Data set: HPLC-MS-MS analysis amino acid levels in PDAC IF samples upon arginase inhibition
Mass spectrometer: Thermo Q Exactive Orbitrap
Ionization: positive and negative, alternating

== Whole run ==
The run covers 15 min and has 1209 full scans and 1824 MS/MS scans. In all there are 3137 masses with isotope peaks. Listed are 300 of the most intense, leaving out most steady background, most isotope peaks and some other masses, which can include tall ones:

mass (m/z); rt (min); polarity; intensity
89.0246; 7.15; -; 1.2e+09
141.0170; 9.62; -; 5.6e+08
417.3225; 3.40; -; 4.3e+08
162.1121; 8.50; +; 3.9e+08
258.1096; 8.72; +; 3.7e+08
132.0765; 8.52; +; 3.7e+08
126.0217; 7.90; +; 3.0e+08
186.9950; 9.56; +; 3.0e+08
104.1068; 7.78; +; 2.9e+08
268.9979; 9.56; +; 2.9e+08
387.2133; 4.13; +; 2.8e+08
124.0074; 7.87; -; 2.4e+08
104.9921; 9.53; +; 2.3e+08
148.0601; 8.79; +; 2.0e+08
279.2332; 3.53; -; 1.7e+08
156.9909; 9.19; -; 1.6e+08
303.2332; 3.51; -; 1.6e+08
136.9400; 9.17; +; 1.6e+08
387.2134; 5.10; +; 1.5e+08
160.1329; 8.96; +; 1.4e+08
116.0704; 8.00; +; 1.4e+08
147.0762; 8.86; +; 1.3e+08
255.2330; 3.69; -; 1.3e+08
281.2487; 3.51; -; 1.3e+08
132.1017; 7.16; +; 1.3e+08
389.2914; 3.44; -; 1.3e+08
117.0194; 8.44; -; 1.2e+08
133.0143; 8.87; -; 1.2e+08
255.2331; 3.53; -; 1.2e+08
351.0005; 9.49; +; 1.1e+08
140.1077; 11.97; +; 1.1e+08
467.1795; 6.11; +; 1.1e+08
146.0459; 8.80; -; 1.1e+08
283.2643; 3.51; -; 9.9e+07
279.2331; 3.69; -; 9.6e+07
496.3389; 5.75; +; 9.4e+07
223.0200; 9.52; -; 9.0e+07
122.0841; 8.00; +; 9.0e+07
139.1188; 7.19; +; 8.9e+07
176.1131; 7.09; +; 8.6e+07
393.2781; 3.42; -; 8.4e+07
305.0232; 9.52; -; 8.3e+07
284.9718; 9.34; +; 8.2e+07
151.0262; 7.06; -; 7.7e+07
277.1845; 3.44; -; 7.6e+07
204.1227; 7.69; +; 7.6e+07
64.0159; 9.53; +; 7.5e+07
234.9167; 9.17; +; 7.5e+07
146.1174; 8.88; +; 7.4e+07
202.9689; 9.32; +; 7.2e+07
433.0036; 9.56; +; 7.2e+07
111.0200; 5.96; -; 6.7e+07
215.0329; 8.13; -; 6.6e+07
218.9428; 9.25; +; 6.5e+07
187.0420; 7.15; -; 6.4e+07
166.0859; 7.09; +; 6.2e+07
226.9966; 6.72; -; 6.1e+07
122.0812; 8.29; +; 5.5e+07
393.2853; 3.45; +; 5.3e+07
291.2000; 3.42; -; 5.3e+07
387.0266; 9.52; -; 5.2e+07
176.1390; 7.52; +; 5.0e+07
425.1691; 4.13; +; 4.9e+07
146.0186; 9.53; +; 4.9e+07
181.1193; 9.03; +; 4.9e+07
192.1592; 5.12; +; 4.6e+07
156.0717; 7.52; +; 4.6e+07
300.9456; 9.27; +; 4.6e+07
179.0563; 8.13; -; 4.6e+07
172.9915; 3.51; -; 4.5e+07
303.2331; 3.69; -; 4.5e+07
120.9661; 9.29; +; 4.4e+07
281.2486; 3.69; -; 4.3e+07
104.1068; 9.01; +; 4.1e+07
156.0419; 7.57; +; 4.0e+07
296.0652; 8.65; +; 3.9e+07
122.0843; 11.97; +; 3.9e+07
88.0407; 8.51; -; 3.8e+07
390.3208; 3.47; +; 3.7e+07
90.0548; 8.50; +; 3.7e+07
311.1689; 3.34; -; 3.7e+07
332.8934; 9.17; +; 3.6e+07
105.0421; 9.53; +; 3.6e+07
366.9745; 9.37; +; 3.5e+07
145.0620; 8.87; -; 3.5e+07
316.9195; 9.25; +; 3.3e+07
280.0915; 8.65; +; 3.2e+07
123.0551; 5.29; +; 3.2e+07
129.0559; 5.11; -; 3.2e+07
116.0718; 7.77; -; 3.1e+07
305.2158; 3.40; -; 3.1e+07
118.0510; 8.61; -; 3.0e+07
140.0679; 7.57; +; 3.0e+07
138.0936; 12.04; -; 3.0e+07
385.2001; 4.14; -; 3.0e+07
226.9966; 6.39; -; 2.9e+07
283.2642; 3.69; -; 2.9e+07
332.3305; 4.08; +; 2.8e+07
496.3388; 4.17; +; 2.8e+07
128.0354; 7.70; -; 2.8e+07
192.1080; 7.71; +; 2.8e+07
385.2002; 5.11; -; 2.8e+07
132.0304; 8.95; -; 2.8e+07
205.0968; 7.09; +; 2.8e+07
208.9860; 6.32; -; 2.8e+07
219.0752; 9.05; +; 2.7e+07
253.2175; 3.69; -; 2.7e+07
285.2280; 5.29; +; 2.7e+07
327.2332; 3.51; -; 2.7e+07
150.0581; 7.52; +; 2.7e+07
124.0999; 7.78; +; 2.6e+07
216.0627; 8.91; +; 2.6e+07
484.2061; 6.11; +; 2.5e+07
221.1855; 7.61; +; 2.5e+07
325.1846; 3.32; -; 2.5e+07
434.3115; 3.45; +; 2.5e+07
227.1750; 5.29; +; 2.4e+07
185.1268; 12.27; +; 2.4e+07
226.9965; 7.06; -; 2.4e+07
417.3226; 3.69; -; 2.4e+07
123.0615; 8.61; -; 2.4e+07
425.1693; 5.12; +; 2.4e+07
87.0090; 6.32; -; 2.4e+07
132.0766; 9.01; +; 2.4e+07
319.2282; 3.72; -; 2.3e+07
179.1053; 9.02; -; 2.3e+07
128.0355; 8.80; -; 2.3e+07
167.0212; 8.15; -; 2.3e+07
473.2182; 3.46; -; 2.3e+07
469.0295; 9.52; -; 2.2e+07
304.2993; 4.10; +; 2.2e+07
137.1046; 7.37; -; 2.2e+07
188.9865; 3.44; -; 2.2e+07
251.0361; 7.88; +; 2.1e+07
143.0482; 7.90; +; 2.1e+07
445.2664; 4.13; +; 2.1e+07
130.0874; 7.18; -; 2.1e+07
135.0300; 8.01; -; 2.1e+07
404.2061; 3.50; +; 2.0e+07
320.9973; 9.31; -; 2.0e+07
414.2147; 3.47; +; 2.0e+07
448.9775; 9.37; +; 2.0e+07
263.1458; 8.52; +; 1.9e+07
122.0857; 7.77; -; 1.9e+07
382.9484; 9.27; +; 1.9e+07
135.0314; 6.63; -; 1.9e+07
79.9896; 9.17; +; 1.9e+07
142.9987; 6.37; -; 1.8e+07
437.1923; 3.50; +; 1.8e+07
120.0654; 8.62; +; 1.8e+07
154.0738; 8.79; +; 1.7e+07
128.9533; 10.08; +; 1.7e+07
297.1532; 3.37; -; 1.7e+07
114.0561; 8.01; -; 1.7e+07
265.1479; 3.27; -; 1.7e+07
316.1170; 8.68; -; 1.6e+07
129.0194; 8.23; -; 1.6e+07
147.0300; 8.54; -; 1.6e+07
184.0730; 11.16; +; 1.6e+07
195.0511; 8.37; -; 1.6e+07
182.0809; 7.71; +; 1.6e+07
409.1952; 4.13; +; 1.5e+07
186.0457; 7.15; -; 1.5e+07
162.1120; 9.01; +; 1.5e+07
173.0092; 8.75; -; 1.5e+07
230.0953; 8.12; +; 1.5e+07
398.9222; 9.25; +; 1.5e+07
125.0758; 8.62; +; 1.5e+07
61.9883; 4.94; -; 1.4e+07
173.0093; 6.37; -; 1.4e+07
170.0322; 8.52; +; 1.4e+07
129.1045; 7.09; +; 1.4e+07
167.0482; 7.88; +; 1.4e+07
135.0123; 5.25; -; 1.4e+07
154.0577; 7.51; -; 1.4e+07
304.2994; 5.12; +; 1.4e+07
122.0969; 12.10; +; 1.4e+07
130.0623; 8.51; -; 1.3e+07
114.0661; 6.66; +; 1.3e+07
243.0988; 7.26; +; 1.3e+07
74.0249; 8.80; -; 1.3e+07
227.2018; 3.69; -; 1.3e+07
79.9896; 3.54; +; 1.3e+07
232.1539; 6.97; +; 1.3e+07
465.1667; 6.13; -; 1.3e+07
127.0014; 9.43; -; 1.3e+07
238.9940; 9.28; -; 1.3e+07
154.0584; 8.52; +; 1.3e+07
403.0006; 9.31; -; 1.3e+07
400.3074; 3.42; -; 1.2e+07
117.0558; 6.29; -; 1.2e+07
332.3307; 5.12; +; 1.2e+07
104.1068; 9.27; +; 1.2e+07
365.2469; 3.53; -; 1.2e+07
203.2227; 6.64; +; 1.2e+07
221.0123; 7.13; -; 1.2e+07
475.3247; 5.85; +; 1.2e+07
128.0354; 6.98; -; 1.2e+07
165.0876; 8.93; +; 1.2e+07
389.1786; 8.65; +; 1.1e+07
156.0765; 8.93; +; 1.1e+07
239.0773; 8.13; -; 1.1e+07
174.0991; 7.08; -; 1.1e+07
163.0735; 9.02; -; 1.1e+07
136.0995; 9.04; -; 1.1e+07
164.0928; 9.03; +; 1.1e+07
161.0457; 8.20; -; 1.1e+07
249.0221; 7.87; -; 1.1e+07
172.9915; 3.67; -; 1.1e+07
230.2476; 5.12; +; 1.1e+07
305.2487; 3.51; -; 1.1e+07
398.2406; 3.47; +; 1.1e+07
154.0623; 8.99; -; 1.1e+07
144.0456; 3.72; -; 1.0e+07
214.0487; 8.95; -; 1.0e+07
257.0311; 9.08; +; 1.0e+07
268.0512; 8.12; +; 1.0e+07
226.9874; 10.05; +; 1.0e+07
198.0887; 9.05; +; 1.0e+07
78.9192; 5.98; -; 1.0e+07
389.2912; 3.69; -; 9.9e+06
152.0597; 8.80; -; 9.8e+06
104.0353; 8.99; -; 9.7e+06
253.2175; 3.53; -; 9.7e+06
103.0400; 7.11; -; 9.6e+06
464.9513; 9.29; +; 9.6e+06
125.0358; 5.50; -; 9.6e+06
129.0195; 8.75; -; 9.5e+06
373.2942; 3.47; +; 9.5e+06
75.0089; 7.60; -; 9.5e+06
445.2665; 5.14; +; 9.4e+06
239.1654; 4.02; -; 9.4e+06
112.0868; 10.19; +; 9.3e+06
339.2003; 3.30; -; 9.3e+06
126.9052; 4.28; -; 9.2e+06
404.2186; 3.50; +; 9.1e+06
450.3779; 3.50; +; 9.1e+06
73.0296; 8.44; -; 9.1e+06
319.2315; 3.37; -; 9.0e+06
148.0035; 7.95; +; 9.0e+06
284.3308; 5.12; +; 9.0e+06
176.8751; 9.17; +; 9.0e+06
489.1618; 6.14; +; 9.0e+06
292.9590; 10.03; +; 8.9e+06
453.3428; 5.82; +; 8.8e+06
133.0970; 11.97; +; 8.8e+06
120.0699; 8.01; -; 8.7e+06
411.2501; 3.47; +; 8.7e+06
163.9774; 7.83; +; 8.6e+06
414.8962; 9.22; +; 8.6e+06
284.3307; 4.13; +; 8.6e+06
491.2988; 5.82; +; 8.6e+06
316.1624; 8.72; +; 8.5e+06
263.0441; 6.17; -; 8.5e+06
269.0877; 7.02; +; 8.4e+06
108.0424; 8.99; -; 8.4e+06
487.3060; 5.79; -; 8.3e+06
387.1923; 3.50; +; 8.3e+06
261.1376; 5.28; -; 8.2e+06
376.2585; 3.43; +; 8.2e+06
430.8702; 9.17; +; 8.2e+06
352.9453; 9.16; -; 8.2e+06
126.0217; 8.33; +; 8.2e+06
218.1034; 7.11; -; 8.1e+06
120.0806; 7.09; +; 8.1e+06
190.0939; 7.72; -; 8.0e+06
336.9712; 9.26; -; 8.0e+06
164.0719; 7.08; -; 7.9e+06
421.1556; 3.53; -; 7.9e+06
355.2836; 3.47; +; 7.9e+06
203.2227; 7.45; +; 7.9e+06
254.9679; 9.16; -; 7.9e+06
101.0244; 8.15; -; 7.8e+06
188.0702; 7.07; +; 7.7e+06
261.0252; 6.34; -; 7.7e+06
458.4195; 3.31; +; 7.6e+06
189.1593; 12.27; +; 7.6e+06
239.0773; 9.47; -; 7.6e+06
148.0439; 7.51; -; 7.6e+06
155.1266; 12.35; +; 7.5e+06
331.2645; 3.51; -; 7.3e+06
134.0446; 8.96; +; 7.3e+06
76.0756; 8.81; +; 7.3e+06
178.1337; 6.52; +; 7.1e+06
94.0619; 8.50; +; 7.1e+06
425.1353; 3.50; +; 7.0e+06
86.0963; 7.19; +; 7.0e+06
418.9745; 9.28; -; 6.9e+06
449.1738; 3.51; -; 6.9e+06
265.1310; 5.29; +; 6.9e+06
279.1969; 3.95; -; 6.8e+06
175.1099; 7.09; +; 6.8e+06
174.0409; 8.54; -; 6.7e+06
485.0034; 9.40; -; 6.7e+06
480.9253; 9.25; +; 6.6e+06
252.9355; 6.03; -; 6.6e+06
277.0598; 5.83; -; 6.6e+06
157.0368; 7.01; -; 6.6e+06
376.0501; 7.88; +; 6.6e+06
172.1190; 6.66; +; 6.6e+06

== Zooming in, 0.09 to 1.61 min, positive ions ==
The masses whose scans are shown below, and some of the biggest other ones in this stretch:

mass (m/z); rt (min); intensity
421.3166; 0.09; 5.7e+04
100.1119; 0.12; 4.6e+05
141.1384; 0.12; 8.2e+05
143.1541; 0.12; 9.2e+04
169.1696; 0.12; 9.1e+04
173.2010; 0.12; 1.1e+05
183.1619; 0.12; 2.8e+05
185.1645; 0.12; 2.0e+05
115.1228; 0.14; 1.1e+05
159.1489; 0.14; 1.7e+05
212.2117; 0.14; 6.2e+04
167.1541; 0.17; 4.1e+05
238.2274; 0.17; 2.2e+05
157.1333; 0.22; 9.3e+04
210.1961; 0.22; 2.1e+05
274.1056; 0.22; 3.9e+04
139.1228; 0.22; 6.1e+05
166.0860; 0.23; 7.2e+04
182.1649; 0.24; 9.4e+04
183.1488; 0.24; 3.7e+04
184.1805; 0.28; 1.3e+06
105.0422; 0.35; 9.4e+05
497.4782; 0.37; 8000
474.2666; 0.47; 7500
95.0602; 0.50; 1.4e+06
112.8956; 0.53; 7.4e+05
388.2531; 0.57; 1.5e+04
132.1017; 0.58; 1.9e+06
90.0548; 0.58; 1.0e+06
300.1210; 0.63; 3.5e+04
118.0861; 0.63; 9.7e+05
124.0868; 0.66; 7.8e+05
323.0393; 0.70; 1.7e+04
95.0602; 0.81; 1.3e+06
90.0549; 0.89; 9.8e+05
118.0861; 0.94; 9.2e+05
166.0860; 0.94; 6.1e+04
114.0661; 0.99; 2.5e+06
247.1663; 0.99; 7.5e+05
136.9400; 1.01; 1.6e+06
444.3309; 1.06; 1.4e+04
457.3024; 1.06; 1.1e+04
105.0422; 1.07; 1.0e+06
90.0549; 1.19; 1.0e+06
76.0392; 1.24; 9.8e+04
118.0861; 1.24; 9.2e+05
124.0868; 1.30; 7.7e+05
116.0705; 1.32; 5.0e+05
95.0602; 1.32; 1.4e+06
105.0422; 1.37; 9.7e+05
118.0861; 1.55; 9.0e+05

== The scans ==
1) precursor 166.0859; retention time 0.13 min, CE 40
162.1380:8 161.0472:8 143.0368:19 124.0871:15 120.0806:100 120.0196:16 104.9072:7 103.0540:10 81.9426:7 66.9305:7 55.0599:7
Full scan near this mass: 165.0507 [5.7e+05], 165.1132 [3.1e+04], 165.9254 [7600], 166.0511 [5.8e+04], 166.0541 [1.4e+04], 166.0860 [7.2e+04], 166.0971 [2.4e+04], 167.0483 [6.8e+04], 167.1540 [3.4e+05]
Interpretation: Likely formula C9H11NO2 ([M+H]+, ion C9H12NO2+).
Candidates for C9H11NO2 [M+H]+, with the chance of each: 0.30 Phenylalanine, NC(Cc1ccccc1)C(=O)O; 0.70 something else
Peak assignments: m/z 103.0540 C8H7+ loss of CH5NO2; m/z 120.0196 C7H4O2+•; m/z 120.0806 C8H10N+ loss of CH2O2

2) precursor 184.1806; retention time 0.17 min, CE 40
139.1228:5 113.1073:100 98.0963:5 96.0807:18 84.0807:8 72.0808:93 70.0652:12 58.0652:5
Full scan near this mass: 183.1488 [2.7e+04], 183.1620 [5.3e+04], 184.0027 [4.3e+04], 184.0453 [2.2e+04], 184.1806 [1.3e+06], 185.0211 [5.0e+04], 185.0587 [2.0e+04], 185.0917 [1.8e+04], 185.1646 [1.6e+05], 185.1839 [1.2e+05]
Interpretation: The ion is C10H22N3+.
Peak assignments: m/z 58.0652 C3H8N+; m/z 70.0652 C4H8N+; m/z 72.0808 C4H10N+; m/z 84.0807 C5H10N+; m/z 96.0807 C6H10N+ loss of C4H12N2; m/z 98.0963 C6H12N+ loss of C4H10N2; m/z 113.1073 C6H13N2+ loss of C4H9N; m/z 139.1228 C8H15N2+ loss of C2H7N

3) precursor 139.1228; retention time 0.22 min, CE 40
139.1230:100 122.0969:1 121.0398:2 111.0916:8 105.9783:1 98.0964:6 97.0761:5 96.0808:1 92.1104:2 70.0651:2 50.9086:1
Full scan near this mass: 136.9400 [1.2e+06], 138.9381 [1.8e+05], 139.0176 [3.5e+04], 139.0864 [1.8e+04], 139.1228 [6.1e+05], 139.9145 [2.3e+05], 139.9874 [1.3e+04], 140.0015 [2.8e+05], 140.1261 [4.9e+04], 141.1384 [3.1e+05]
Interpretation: The ion is C8H15N2+.
Peak assignments: m/z 70.0651 C4H8N+ loss of C4H7N; m/z 96.0808 C6H10N+ loss of C2H5N; m/z 97.0761 C5H9N2+ loss of C3H6; m/z 98.0964 C6H12N+ loss of C2H3N; m/z 111.0916 C6H11N2+ loss of C2H4; m/z 122.0969 C8H12N+ loss of NH3; m/z 139.1230 C8H15N2+ (precursor)

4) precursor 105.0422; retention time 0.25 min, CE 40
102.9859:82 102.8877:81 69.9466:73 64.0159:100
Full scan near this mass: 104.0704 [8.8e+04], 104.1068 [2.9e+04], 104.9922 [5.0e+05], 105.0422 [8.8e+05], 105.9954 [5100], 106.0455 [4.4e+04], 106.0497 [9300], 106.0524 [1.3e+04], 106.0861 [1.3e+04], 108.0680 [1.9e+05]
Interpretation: Best ion formula, uncertain: C4H6N2Na+. Some main peaks are unassigned, so the spectrum may be mixed.

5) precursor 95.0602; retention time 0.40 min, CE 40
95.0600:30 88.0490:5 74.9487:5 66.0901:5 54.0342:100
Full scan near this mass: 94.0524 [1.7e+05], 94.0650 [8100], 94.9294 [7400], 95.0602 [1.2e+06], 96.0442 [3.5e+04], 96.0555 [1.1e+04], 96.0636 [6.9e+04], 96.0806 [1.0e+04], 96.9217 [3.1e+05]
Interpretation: The ion is C5H7N2+.
Peak assignments: m/z 54.0342 C3H4N+ loss of C2H3N; m/z 95.0600 C5H7N2+ (precursor)

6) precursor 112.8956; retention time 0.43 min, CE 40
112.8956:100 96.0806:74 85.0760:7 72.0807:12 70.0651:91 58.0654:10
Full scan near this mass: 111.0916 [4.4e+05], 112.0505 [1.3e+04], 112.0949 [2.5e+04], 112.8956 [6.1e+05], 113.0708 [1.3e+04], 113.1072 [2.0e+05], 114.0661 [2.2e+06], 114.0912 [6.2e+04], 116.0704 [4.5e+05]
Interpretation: No confident match or formula.

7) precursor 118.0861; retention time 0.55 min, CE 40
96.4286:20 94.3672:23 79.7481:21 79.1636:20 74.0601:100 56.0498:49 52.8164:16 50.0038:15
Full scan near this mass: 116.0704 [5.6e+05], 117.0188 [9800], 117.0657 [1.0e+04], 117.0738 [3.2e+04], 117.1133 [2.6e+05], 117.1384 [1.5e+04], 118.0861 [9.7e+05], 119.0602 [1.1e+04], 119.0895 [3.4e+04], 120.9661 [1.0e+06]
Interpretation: The ion is C5H12NO2+.
Peak assignments: m/z 56.0498 C3H6N+ loss of C2H6O2; m/z 74.0601 C3H8NO+ loss of C2H4O

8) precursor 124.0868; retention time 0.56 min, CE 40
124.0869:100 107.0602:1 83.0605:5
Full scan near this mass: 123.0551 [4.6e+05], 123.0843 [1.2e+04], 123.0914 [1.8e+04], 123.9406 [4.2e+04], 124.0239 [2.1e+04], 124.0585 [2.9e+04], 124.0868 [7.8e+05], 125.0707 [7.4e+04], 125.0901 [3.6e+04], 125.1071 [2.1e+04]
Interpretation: The ion is C6H10N3+. A better scan would help confirm this.
Peak assignments: m/z 83.0605 C4H7N2+ loss of C2H3N; m/z 107.0602 C6H7N2+ loss of NH3; m/z 124.0869 C6H10N3+ (precursor)

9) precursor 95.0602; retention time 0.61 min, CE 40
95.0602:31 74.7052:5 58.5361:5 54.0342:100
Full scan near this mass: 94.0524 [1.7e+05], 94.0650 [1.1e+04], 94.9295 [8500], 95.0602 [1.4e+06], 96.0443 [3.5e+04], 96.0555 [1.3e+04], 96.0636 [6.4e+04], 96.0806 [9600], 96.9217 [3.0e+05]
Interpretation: The ion is C5H7N2+. A better scan would help confirm this.
Peak assignments: m/z 54.0342 C3H4N+ loss of C2H3N; m/z 95.0602 C5H7N2+ (precursor)

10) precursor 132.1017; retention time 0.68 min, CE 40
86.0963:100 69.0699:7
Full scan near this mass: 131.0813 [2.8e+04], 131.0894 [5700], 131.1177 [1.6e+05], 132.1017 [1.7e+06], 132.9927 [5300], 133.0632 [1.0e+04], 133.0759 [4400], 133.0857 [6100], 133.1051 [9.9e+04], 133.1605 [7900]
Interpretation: Likely formula C6H13NO2 ([M+H]+, ion C6H14NO2+).
Candidates for C6H13NO2 [M+H]+, with the chance of each: 0.34 Leucine, CC(C)CC(N)C(=O)O; 0.08 Isoleucine, CCC(C)C(N)C(=O)O; 0.58 something else
Peak assignments: m/z 69.0699 C5H9+ loss of CH5NO2; m/z 86.0963 C5H12N+ loss of CH2O2

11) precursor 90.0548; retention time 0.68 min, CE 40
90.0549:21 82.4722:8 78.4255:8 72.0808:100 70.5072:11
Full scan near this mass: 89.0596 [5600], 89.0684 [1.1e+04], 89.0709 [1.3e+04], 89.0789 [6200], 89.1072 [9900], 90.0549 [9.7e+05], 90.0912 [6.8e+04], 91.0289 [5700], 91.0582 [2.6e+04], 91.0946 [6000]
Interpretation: The ion is C3H8NO2+. A better scan would help confirm this. Some main peaks are unassigned, so the spectrum may be mixed.

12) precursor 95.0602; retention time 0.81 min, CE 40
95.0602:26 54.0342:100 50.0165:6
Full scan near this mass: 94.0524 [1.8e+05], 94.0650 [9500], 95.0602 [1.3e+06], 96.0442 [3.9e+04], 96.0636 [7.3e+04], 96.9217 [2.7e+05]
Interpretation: The ion is C5H7N2+.
Peak assignments: m/z 54.0342 C3H4N+ loss of C2H3N; m/z 95.0602 C5H7N2+ (precursor)

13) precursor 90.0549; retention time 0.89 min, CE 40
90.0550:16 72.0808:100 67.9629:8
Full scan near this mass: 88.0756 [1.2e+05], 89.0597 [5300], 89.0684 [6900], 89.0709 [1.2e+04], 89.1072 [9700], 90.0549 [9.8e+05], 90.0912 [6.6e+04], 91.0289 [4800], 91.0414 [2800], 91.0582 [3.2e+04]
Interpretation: The ion is C3H8NO2+. A better scan would help confirm this. Some main peaks are unassigned, so the spectrum may be mixed.

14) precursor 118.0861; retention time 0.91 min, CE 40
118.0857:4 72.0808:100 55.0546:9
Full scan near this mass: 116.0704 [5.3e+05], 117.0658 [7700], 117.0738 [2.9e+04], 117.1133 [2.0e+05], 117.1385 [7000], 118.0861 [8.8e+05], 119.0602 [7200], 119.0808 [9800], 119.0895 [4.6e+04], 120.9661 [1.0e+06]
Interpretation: The ion is C5H12NO2+.
Peak assignments: m/z 55.0546 C4H7+ loss of CH5NO2; m/z 72.0808 C4H10N+ loss of CH2O2; m/z 118.0857 C5H12NO2+ (precursor)

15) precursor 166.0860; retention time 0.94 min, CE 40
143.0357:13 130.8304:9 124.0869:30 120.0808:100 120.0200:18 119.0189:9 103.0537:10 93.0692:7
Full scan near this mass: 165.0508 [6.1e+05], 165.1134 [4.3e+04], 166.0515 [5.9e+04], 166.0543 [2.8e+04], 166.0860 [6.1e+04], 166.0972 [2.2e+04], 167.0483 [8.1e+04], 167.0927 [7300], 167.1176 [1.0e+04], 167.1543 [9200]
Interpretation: [M+H]+ of C9H11NO2; best candidate, uncertain: Phenylalanine, NC(Cc1ccccc1)C(=O)O. The spectrum may be mixed.
Candidates for C9H11NO2 [M+H]+, with the chance of each: 0.69 Phenylalanine, NC(Cc1ccccc1)C(=O)O; 0.31 something else
Peak assignments: m/z 93.0692 C7H9+ loss of C2H3NO2; m/z 103.0537 C8H7+ loss of CH5NO2; m/z 120.0200 C7H4O2+•; m/z 120.0808 C8H10N+ loss of CH2O2

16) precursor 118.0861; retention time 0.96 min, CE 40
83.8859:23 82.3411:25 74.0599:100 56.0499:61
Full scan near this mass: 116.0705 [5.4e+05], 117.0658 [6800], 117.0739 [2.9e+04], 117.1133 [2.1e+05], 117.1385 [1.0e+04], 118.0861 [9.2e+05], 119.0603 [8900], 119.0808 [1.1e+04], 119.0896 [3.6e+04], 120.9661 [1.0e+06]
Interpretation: The ion is C5H12NO2+.
Peak assignments: m/z 56.0499 C3H6N+ loss of C2H6O2; m/z 74.0599 C3H8NO+ loss of C2H4O

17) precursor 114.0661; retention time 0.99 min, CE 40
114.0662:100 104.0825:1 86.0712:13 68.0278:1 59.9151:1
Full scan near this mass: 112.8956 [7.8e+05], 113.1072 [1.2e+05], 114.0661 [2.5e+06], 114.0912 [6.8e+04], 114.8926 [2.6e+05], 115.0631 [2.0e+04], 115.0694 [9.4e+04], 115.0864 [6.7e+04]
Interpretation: Likely formula C4H7N3O ([M+H]+, ion C4H8N3O+).
Candidates for C4H7N3O [M+H]+, with the chance of each: 0.11 Creatinine, Cn1cc(O)nc1N; 0.89 something else
Peak assignments: m/z 86.0712 C3H8N3+ loss of CO; m/z 114.0662 C4H8N3O+ (precursor)

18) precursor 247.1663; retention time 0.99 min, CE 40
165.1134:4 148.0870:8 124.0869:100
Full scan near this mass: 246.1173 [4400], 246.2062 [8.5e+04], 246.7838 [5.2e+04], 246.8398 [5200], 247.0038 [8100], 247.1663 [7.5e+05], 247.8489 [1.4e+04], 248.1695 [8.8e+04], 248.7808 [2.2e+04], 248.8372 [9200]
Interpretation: Best ion formula, uncertain: C12H19N6+.
Peak assignments: m/z 124.0869 C6H10N3+; m/z 148.0870 C8H10N3+ loss of C4H9N3

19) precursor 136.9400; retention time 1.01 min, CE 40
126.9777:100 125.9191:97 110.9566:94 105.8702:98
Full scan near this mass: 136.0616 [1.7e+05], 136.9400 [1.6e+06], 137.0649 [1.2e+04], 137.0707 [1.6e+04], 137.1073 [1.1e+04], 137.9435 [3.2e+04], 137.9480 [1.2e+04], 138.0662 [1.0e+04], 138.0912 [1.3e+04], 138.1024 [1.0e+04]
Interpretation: Reads as inorganic or metal-containing ion.

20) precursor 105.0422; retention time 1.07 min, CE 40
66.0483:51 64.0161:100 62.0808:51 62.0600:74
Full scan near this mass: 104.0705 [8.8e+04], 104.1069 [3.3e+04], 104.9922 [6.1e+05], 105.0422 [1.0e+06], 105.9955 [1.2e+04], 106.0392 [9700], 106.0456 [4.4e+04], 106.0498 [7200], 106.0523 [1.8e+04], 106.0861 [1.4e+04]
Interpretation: Best ion formula, uncertain: C4H6N2Na+. Some main peaks are unassigned, so the spectrum may be mixed.

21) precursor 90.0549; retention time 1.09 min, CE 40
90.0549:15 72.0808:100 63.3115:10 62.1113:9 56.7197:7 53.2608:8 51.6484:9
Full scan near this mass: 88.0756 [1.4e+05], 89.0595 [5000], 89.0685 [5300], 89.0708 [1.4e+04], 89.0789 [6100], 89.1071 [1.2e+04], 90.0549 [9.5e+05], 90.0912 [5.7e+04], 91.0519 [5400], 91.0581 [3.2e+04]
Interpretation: The ion is C3H8NO2+. A better scan would help confirm this. Some main peaks are unassigned, so the spectrum may be mixed.

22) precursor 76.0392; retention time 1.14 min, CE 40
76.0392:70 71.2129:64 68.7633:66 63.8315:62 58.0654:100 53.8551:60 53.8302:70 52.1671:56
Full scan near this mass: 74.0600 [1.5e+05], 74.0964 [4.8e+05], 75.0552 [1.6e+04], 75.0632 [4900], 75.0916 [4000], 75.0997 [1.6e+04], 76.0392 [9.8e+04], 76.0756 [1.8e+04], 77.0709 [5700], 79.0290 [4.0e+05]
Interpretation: Best ion formula, uncertain: C2H6NO2+. A better scan would help confirm this. Some main peaks are unassigned, so the spectrum may be mixed.

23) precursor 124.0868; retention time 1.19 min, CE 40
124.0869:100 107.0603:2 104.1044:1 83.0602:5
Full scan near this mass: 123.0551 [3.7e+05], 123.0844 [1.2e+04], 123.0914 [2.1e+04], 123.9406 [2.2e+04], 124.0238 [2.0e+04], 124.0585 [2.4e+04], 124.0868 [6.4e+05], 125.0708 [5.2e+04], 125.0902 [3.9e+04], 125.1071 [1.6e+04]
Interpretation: The ion is C6H10N3+.
Peak assignments: m/z 83.0602 C4H7N2+ loss of C2H3N; m/z 107.0603 C6H7N2+ loss of NH3; m/z 124.0869 C6H10N3+ (precursor)

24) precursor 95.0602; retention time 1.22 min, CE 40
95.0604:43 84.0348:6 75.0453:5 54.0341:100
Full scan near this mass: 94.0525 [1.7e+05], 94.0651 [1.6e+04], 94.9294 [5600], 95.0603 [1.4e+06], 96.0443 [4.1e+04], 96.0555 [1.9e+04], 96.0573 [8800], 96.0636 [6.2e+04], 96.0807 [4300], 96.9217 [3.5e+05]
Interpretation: The ion is C5H7N2+. A better scan would help confirm this.
Peak assignments: m/z 54.0341 C3H4N+ loss of C2H3N; m/z 95.0604 C5H7N2+ (precursor)

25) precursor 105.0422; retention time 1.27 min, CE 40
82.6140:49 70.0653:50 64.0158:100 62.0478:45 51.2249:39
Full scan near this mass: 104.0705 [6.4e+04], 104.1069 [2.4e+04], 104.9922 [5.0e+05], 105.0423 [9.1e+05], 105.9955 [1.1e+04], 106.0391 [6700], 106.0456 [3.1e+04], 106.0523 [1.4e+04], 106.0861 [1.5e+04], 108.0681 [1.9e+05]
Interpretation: Best ion formula, uncertain: C4H6N2Na+. Some main peaks are unassigned, so the spectrum may be mixed.

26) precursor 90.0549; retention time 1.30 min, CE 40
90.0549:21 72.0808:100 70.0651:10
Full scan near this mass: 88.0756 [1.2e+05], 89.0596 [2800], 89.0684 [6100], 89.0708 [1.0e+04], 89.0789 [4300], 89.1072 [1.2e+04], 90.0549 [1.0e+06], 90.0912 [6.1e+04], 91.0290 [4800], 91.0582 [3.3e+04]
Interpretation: The ion is C3H8NO2+. Some main peaks are unassigned, so the spectrum may be mixed.

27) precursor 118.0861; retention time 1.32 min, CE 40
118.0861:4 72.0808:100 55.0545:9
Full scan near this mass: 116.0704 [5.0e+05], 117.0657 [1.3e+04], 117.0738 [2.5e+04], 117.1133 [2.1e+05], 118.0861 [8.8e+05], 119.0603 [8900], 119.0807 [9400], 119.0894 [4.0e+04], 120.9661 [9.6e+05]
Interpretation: The ion is C5H12NO2+. Class: Carboxylic acids and derivatives.
Peak assignments: m/z 55.0545 C4H7+ loss of CH5NO2; m/z 72.0808 C4H10N+ loss of CH2O2; m/z 118.0861 C5H12NO2+ (precursor)

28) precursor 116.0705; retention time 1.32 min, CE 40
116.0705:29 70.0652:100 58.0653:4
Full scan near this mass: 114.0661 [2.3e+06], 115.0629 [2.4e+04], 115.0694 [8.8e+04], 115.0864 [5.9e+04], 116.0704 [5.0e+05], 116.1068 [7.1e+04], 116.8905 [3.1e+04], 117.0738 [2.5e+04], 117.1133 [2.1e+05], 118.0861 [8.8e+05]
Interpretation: Likely formula C5H9NO2 ([M+H]+, ion C5H10NO2+). Class: Carboxylic acids and derivatives.
Candidates for C5H9NO2 [M+H]+, with the chance of each: 0.34 Proline, O=C(O)C1CCCN1; 0.66 something else
Peak assignments: m/z 58.0653 C3H8N+ loss of C2H2O2; m/z 70.0652 C4H8N+ loss of CH2O2; m/z 116.0705 C5H10NO2+ (precursor)

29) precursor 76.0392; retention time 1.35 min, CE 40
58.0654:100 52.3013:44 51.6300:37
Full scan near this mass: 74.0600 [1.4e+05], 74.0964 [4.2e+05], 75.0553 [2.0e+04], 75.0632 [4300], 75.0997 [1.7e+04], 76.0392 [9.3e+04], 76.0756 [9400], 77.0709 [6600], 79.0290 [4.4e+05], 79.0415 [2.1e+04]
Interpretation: Best ion formula, uncertain: C2H6NO2+. A better scan would help confirm this. Some main peaks are unassigned, so the spectrum may be mixed.

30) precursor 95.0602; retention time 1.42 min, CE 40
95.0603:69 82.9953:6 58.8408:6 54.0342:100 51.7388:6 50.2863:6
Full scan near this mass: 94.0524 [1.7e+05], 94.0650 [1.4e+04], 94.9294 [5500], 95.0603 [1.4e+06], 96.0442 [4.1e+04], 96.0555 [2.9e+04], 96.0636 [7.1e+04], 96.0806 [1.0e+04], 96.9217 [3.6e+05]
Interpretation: The ion is C5H7N2+.
Peak assignments: m/z 54.0342 C3H4N+ loss of C2H3N; m/z 95.0603 C5H7N2+ (precursor)

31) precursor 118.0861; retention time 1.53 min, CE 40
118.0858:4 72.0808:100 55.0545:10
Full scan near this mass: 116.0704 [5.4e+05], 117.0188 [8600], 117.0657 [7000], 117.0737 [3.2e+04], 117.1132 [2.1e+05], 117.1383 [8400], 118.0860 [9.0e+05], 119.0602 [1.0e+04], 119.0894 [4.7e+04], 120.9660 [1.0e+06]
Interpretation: The ion is C5H12NO2+.
Peak assignments: m/z 55.0545 C4H7+ loss of CH5NO2; m/z 72.0808 C4H10N+ loss of CH2O2; m/z 118.0858 C5H12NO2+ (precursor)

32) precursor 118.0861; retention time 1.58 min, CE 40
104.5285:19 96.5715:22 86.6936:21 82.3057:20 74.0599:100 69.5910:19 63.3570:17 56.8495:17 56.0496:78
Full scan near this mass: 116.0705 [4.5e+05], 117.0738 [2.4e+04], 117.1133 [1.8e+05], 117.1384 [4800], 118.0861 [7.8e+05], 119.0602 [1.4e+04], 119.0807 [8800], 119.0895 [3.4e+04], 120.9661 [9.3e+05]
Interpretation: The ion is C5H12NO2+.
Peak assignments: m/z 56.0496 C3H6N+ loss of C2H6O2; m/z 74.0599 C3H8NO+ loss of C2H4O

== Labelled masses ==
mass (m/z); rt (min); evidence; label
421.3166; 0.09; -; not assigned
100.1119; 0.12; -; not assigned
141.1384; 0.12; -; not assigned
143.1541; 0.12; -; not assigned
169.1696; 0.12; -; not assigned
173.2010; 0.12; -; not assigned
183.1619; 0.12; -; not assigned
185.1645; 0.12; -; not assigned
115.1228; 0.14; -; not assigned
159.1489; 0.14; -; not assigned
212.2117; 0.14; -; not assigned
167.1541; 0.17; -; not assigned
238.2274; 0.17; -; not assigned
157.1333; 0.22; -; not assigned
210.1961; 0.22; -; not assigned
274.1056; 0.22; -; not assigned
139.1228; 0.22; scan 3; C8H15N2+
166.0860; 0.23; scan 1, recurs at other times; probably C9H11NO2 [M+H]+ (perhaps background, or a peak's tail)
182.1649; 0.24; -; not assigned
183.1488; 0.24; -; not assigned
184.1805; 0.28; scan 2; C10H22N3+
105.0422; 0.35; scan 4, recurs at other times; tentatively C4H6N2Na+ (the spectrum may be mixed) (perhaps background, or a peak's tail)
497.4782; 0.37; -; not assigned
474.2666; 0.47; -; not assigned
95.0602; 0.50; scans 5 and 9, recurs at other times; C5H7N2+ (perhaps background, or a peak's tail)
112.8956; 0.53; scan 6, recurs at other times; not assigned (perhaps background, or a peak's tail)
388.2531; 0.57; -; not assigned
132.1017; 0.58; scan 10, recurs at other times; probably C6H13NO2 [M+H]+ (perhaps background, or a peak's tail)
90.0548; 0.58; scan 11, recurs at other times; probably C3H8NO2+ (the spectrum may be mixed) (perhaps background, or a peak's tail)
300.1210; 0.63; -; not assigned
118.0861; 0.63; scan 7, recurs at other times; C5H12NO2+ (perhaps background, or a peak's tail)
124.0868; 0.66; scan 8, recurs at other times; probably C6H10N3+ (perhaps background, or a peak's tail)
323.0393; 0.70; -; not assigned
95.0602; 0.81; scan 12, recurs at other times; C5H7N2+ (perhaps background, or a peak's tail)
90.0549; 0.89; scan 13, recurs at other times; probably C3H8NO2+ (the spectrum may be mixed) (perhaps background, or a peak's tail)
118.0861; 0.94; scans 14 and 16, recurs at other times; C5H12NO2+ (perhaps background, or a peak's tail)
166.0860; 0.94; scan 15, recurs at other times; tentatively Phenylalanine, C9H11NO2 [M+H]+ (the spectrum may be mixed) (perhaps background, or a peak's tail)
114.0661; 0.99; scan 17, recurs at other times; probably C4H7N3O [M+H]+ (perhaps background, or a peak's tail)
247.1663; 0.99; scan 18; tentatively C12H19N6+
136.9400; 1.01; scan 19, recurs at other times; probably an inorganic or metal-containing ion (perhaps background, or a peak's tail)
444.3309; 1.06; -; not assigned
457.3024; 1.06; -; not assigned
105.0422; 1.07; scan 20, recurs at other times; tentatively C4H6N2Na+ (the spectrum may be mixed) (perhaps background, or a peak's tail)
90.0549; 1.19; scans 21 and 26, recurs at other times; probably C3H8NO2+ (the spectrum may be mixed) (perhaps background, or a peak's tail)
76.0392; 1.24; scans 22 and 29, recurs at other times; tentatively C2H6NO2+ (the spectrum may be mixed) (perhaps background, or a peak's tail)
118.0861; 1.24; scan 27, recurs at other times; C5H12NO2+ (perhaps background, or a peak's tail)
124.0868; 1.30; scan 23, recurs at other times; C6H10N3+ (perhaps background, or a peak's tail)
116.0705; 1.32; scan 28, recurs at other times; probably C5H9NO2 [M+H]+ (perhaps background, or a peak's tail)
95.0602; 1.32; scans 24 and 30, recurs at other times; probably C5H7N2+ (perhaps background, or a peak's tail)
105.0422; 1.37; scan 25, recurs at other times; tentatively C4H6N2Na+ (the spectrum may be mixed) (perhaps background, or a peak's tail)
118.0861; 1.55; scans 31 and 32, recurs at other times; C5H12NO2+ (perhaps background, or a peak's tail)